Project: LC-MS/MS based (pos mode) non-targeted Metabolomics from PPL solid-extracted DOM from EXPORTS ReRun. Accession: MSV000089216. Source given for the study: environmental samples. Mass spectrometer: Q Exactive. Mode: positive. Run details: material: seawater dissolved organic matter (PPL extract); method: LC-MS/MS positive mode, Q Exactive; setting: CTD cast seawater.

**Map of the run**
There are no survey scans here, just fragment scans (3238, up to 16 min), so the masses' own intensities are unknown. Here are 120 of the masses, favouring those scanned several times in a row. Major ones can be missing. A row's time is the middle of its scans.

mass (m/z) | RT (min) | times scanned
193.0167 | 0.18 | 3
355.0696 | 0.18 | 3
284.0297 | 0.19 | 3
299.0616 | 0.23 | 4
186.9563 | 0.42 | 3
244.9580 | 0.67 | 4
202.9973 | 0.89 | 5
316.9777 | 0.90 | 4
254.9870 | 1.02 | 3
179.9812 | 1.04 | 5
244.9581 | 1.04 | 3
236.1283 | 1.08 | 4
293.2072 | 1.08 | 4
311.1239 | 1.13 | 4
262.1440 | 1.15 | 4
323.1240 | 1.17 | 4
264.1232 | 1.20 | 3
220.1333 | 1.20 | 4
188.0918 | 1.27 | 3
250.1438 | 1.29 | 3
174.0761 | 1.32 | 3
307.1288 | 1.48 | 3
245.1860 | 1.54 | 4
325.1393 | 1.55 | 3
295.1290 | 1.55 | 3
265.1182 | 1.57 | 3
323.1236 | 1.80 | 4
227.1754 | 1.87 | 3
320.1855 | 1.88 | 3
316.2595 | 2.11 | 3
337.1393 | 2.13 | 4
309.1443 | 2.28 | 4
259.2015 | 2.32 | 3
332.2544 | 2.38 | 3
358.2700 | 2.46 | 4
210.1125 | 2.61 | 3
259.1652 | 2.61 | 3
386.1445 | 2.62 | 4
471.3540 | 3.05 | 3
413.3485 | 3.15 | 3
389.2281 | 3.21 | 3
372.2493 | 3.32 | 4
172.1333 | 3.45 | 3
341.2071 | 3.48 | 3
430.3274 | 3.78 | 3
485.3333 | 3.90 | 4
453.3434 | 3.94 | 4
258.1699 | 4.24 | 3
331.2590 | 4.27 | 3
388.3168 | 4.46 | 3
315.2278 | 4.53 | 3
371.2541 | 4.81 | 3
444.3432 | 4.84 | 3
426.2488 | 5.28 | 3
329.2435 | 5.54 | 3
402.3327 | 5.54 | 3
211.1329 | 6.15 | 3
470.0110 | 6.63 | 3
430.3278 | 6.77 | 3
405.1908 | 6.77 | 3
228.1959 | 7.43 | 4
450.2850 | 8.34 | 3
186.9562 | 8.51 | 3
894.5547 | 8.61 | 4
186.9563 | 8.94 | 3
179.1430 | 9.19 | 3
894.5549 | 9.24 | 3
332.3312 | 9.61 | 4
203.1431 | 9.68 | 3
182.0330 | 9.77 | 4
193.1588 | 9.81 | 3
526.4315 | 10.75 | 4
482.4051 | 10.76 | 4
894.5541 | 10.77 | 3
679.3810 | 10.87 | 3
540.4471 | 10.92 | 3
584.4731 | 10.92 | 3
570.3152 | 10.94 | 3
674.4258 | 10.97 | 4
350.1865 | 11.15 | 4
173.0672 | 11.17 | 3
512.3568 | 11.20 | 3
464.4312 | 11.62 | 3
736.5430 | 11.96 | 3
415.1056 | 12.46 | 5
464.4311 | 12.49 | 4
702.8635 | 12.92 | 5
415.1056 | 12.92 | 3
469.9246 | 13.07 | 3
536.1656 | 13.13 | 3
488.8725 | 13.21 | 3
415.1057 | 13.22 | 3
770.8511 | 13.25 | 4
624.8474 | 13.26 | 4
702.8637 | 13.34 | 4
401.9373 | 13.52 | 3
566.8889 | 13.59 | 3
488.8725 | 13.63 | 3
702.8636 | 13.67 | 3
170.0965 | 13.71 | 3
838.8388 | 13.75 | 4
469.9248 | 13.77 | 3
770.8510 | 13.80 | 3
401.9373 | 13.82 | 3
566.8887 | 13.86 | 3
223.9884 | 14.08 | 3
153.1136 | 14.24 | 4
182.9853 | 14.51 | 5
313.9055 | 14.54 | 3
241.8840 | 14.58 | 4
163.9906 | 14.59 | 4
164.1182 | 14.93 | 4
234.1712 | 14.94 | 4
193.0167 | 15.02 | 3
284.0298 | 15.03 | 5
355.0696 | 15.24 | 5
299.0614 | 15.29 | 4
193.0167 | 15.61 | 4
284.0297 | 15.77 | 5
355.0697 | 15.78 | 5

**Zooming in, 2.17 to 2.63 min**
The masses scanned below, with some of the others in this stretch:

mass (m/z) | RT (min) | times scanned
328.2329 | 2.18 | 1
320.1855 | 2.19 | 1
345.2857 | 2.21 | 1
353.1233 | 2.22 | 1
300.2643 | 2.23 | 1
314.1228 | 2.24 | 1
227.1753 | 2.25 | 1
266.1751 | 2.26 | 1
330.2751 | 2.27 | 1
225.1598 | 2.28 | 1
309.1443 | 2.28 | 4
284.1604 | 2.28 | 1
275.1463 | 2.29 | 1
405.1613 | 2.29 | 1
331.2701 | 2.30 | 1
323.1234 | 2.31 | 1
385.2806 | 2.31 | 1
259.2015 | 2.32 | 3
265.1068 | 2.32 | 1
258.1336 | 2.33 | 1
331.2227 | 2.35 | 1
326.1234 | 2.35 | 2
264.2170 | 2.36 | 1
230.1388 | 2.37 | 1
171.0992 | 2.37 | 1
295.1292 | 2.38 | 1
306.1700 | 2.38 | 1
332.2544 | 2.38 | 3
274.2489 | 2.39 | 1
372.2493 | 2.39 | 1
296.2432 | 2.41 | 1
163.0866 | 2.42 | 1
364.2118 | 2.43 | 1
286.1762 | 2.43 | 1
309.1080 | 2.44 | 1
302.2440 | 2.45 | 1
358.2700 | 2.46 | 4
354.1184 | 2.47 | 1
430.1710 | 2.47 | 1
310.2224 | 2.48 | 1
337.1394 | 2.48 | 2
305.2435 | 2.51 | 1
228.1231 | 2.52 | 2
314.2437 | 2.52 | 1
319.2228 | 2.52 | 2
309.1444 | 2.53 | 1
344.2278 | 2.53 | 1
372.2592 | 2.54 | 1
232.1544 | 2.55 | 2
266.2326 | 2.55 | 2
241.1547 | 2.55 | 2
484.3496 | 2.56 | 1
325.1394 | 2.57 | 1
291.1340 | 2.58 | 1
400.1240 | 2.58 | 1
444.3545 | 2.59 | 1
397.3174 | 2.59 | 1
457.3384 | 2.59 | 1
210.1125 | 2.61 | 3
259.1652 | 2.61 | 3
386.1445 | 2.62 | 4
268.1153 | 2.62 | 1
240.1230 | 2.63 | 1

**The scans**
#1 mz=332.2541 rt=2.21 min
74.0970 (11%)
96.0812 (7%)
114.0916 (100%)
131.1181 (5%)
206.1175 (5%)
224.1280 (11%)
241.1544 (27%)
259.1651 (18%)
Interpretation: Ion formula probably C16H34N3O4+.
Assigned peaks: 74.0970: C4H12N+; 96.0812: C6H10N+; 114.0916: C6H12NO+; 131.1181: C6H15N2O+; 259.1651: C12H23N2O4+ loss of C4H11N

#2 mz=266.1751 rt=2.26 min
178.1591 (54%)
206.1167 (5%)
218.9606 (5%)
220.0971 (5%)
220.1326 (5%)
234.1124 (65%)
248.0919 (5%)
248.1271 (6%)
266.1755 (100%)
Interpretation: Ion formula C15H24NO3+; adduct and structure open.

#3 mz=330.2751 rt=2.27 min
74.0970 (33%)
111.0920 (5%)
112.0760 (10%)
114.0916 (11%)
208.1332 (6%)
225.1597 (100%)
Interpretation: Ion formula probably C17H36N3O3+. Another ion of the same compound would help confirm this. Some main peaks are unassigned, so the spectrum may be mixed.

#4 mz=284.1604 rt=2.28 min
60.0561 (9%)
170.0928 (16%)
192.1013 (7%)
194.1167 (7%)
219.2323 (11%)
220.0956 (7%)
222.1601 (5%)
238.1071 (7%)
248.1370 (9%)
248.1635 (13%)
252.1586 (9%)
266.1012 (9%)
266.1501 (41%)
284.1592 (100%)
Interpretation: Mass differences fit H2O to 266.1501. Low-mass fragments fit 170.0928 C7H12N3O2+. No confident formula. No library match.

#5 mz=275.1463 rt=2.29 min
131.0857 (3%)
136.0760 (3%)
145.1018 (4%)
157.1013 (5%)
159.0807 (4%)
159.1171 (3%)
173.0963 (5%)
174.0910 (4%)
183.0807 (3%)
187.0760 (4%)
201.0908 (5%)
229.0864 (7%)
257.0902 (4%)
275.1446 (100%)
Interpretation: Low-mass fragments fit 159.1171 C12H15+, 157.1013 C12H13+, 145.1018 C11H13+, 136.0760 C8H10NO+, 131.0857 C10H11+. No confident formula. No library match.

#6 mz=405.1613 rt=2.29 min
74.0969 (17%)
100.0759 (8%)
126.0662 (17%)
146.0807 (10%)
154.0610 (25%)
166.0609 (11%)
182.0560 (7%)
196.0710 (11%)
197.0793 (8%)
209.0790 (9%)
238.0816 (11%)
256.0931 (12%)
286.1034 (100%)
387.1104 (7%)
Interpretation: Low-mass fragments fit 126.0662 C5H8N3O+, 100.0759 C5H10NO+, 74.0969 C4H12N+. No confident formula. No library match.

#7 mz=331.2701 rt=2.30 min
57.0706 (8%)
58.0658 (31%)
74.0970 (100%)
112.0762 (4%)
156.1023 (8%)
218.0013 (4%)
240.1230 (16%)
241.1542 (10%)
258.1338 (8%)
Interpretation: Low-mass fragments fit 156.1023 C8H14NO2+, 74.0970 C4H12N+. No confident formula. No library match.

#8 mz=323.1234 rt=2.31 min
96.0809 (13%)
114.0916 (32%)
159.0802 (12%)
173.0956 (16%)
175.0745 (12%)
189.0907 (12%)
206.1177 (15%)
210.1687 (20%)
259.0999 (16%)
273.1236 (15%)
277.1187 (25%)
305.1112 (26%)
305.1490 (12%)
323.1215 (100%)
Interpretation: Mass differences fit CH2O2 to 277.1187. Low-mass fragments fit 114.0916 C6H12NO+, 96.0809 C6H10N+. No confident formula. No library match.

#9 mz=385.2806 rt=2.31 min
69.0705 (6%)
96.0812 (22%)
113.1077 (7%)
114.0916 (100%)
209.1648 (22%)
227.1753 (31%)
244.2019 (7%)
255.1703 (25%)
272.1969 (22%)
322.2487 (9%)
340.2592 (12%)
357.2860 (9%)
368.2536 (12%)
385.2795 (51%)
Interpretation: Mass differences fit CH3NO to 340.2592. Low-mass fragments fit 114.0916 C6H12NO+, 113.1077 C6H13N2+, 96.0812 C6H10N+, 69.0705 C5H9+. No confident formula. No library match.

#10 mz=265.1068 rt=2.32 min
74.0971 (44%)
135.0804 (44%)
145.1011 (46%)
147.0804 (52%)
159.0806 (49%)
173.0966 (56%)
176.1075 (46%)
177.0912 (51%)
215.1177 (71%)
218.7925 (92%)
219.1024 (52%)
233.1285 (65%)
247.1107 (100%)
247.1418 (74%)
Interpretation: Ion formula probably C14H17O5+.

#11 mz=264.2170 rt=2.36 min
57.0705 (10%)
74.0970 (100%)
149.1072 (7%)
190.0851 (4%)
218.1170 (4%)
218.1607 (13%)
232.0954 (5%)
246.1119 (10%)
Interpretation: Ion formula probably C13H30NO4+.
Assigned peaks: 57.0705: C4H9+; 74.0970: C4H12N+ loss of C9H18O4

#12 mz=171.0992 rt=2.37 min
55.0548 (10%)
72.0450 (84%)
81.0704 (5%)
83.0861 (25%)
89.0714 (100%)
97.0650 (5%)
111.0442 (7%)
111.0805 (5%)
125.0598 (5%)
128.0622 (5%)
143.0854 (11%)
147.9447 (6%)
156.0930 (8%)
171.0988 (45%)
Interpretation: Low-mass fragments fit 125.0598 C7H9O2+, 111.0442 C6H7O2+, 97.0650 C6H9O+. No confident formula. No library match.

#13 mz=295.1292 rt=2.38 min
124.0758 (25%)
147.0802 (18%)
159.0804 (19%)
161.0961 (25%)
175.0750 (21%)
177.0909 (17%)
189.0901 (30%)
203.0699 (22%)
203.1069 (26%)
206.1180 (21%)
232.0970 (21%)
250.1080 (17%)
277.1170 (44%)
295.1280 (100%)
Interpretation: Ion formula C14H19N2O5+; adduct and structure open. A better scan would help confirm this.
Assigned peaks: 124.0758: C7H10NO+ loss of C7H9NO4; 147.0802: C10H11O+ loss of C4H8N2O4; 159.0804: C11H11O+ loss of C3H8N2O4; 161.0961: C11H13O+ loss of C3H6N2O4; 175.0750: C11H11O2+ loss of C3H8N2O3; 177.0909: C11H13O2+ loss of C3H6N2O3; 203.0699: C12H11O3+ loss of C2H8N2O2; 203.1069: C13H15O2+ loss of CH4N2O3; 206.1180: C12H16NO2+ loss of C2H3NO3; 232.0970: C13H14NO3+ loss of CH5NO2; 250.1080: C13H16NO4+ loss of CH3NO; 295.1280: C14H19N2O5+ (precursor)

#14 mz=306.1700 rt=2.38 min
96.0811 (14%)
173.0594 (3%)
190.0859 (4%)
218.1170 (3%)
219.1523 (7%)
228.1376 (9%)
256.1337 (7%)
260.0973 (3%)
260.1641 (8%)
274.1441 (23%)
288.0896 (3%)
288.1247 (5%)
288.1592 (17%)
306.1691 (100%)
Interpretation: Ion C17H24NO4+, likely [M+H]+ of C17H23NO4; structure open.

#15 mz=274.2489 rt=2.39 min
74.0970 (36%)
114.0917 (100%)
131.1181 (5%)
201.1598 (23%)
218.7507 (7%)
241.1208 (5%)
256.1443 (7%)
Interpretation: Candidate ion formulas, none certain: C14H32N3O2+ 0.53. The first would be C14H31N3O2 as [M+H]+. Assuming C14H32N3O2+: peaks explained: 201.1598 C10H21N2O2+, 131.1181 C6H15N2O+, 114.0917 C6H12NO+, 74.0970 C4H12N+. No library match.

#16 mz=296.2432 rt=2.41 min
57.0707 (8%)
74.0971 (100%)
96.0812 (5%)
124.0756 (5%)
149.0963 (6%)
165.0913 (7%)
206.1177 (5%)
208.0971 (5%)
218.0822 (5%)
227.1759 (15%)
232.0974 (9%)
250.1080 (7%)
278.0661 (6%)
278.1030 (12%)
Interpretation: Low-mass fragments fit 96.0812 C6H10N+, 74.0971 C4H12N+. No confident formula. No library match.

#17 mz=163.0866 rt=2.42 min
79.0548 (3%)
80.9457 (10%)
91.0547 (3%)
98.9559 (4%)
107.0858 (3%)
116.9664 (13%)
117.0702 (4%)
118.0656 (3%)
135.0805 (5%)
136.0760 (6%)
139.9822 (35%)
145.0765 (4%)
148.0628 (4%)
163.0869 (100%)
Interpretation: Ion formula probably C9H11N2O+.

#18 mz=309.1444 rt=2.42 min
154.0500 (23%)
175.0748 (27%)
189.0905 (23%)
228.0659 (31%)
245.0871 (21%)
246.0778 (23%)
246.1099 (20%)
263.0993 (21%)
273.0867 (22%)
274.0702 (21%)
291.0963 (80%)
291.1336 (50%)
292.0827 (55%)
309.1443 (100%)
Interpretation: Ion formula C15H21N2O5+; adduct and structure open. A better scan would help confirm this.
Assigned peaks: 154.0500: C7H8NO3+ loss of C8H13NO2; 228.0659: C13H10NO3+; 246.0778: C13H12NO4+; 309.1443: C15H21N2O5+ (precursor)

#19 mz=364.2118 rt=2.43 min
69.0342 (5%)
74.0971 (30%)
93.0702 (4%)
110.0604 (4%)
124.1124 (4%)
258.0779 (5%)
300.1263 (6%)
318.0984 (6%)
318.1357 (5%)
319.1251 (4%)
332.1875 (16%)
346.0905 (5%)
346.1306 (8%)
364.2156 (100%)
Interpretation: Mass differences fit CH4O to 332.1875. Low-mass fragments fit 124.1124 C8H14N+, 110.0604 C6H8NO+, 93.0702 C7H9+, 74.0971 C4H12N+. Candidate ion formulas, none certain: C20H30NO5+ 0.43. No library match.

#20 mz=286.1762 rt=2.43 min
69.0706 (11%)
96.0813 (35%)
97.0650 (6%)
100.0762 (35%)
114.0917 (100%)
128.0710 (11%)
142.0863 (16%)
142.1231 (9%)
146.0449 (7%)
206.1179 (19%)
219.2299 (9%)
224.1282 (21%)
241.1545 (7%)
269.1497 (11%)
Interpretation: Ion formula C13H24N3O4+; adduct and structure open.
Assigned peaks: 69.0706: C5H9+; 96.0813: C6H10N+ loss of C7H14N2O4; 97.0650: C6H9O+ loss of C7H15N3O3; 100.0762: C5H10NO+ loss of C8H14N2O3; 114.0917: C6H12NO+ loss of C7H12N2O3; 128.0710: C6H10NO2+ loss of C7H14N2O2; 142.0863: C7H12NO2+ loss of C6H12N2O2; 142.1231: C8H16NO+ loss of C5H8N2O3; 146.0449: C5H8NO4+ loss of C8H16N2; 206.1179: C12H16NO2+; 224.1282: C12H18NO3+ loss of CH6N2O; 241.1545: C12H21N2O3+ loss of CH3NO; 269.1497: C13H21N2O4+ loss of NH3

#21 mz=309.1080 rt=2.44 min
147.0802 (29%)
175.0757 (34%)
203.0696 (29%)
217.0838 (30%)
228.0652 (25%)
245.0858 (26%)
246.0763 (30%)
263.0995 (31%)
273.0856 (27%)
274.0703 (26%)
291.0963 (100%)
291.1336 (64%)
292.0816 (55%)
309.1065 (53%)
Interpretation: Ion formula probably C14H17N2O6+.
Assigned peaks: 147.0802: C10H11O+ loss of C4H6N2O5; 175.0757: C11H11O2+ loss of C3H6N2O4; 246.0763: C13H12NO4+ loss of CH5NO2; 292.0816: C14H14NO6+ loss of NH3; 309.1065: C14H17N2O6+ (precursor)

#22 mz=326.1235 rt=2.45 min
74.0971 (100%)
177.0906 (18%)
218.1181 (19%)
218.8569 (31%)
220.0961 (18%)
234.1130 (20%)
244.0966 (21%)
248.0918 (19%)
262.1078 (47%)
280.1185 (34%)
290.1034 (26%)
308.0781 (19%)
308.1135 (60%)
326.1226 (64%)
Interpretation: Ion C15H20NO7+, likely [M+H]+ of C15H19NO7; structure open.
Assigned peaks: 74.0971: C4H12N+; 177.0906: C11H13O2+ loss of C4H7NO5; 218.1181: C13H16NO2+ loss of C2H4O5; 234.1130: C13H16NO3+ loss of C2H4O4; 244.0966: C14H14NO3+; 248.0918: C13H14NO4+ loss of C2H6O3; 262.1078: C14H16NO4+ loss of CH2O2 + H2O; 280.1185: C14H18NO5+ loss of CH2O2; 290.1034: C15H16NO5+ loss of 2 H2O; 308.1135: C15H18NO6+ loss of H2O; 326.1226: C15H20NO7+ (precursor)

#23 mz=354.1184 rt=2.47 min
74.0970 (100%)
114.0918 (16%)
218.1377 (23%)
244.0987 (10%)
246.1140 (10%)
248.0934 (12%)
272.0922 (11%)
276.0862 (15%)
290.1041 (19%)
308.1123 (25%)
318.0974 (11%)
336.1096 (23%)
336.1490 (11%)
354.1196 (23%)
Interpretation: Ion formula probably C16H20NO8+. A better scan would help confirm this.
Assigned peaks: 74.0970: C4H12N+; 114.0918: C6H12NO+; 246.1140: C14H16NO3+ loss of C2H4O5; 248.0934: C13H14NO4+ loss of C3H6O4; 272.0922: C15H14NO4+; 290.1041: C15H16NO5+ loss of CH2O2 + H2O; 318.0974: C16H16NO6+ loss of 2 H2O; 336.1096: C16H18NO7+ loss of H2O; 354.1196: C16H20NO8+ (precursor)

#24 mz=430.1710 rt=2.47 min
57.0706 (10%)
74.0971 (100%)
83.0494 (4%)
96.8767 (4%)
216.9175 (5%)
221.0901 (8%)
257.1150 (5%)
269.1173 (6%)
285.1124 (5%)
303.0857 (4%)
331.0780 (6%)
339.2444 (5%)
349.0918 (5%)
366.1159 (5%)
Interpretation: Ion formula probably C19H28NO10+. Another ion of the same compound would help confirm this.
Assigned peaks: 57.0706: C4H9+; 83.0494: C5H7O+; 269.1173: C17H17O3+; 285.1124: C17H17O4+

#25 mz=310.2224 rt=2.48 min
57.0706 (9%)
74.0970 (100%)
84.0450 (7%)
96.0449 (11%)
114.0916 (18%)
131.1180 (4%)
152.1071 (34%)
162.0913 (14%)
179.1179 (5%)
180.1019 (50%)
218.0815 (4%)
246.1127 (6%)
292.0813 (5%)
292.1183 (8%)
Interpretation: Ion formula probably C14H32NO6+.
Assigned peaks: 57.0706: C4H9+; 74.0970: C4H12N+; 84.0450: C4H6NO+; 96.0449: C5H6NO+; 114.0916: C6H12NO+; 152.1071: C9H14NO+; 162.0913: C10H12NO+

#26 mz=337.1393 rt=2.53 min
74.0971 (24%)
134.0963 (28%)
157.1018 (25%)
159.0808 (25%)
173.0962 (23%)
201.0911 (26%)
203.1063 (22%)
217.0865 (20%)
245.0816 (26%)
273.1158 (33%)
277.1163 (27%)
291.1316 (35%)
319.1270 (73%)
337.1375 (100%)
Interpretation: Low-mass fragments fit 173.0962 C12H13O+, 157.1018 C12H13+, 74.0971 C4H12N+. No confident formula. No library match.

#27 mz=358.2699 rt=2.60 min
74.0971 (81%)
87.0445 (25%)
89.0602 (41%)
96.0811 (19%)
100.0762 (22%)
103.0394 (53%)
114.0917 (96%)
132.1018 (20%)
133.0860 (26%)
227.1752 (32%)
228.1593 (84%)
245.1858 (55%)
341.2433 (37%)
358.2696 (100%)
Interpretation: [M+H]+ of C18H35N3O4; a weak lead is 6-[6-(6-aminohexanoylamino)hexanoylamino]hexanoic acid, NCCCCCC(=O)NCCCCCC(=O)NCCCCCC(=O)O or something close to it.
Assigned peaks: 74.0971: C4H12N+; 87.0445: C4H7O2+; 96.0811: C6H10N+; 100.0762: C5H10NO+; 103.0394: C4H7O3+; 114.0917: C6H12NO+; 132.1018: C6H14NO2+; 227.1752: C12H23N2O2+ loss of C6H13NO2; 228.1593: C12H22NO3+ loss of C6H14N2O; 245.1858: C12H25N2O3+ loss of C6H11NO; 358.2696: C18H36N3O4+ (precursor)
Ranked candidates for C18H35N3O4 [M+H]+: 6-[6-(6-aminohexanoylamino)hexanoylamino]hexanoic acid, NCCCCCC(=O)NCCCCCC(=O)NCCCCCC(=O)O, p=43%; not listed, p=57%

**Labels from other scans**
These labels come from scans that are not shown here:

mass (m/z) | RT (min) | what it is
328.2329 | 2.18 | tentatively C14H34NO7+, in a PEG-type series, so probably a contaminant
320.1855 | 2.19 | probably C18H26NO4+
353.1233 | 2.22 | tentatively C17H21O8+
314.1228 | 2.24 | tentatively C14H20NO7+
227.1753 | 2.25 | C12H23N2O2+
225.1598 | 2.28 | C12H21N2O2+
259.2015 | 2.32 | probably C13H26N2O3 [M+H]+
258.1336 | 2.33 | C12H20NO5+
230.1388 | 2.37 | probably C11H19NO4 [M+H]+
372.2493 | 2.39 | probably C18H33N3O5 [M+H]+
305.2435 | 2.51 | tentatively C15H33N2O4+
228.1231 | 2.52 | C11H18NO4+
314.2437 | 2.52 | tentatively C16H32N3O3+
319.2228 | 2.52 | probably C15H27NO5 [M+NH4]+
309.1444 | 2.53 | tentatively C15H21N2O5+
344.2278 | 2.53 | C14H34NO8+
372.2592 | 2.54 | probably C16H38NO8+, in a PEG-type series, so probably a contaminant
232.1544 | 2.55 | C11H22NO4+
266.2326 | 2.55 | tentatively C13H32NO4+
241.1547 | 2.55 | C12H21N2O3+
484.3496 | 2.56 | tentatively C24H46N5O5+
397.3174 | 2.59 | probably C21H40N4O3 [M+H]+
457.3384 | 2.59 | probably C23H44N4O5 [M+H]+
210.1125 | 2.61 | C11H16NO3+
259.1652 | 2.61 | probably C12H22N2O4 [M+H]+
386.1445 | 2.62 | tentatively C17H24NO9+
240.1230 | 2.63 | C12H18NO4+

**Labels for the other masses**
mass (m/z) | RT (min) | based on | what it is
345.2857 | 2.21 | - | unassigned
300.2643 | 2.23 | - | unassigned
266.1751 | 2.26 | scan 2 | probably C15H24NO3+
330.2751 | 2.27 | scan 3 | tentatively C17H36N3O3+ (the spectrum may be mixed)
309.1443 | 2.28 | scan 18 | probably C15H21N2O5+
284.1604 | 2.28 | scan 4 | unassigned
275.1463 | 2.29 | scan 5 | unassigned
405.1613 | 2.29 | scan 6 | unassigned
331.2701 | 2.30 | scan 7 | unassigned
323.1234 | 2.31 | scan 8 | unassigned
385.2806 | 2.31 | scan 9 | unassigned
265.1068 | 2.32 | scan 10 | tentatively C14H17O5+
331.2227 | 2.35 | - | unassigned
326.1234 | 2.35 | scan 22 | probably C15H19NO7 [M+H]+
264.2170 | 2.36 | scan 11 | tentatively C13H30NO4+
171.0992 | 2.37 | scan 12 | unassigned
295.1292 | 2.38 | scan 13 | probably C14H19N2O5+
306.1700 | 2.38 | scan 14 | probably C17H23NO4 [M+H]+
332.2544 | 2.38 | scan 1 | tentatively C16H34N3O4+
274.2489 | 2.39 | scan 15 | unassigned
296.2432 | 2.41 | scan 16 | unassigned
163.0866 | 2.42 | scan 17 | tentatively C9H11N2O+
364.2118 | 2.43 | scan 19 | unassigned
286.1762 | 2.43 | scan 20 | C13H24N3O4+
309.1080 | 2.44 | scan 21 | tentatively C14H17N2O6+
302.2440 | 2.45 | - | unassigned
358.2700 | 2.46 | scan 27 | tentatively 6-[6-(6-aminohexanoylamino)hexanoylamino]hexanoic acid or an isomer, C18H35N3O4 [M+H]+, usually a lab contaminant
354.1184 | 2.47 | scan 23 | tentatively C16H20NO8+
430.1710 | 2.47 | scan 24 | tentatively C19H28NO10+
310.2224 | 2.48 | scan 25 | tentatively C14H32NO6+
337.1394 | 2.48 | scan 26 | unassigned
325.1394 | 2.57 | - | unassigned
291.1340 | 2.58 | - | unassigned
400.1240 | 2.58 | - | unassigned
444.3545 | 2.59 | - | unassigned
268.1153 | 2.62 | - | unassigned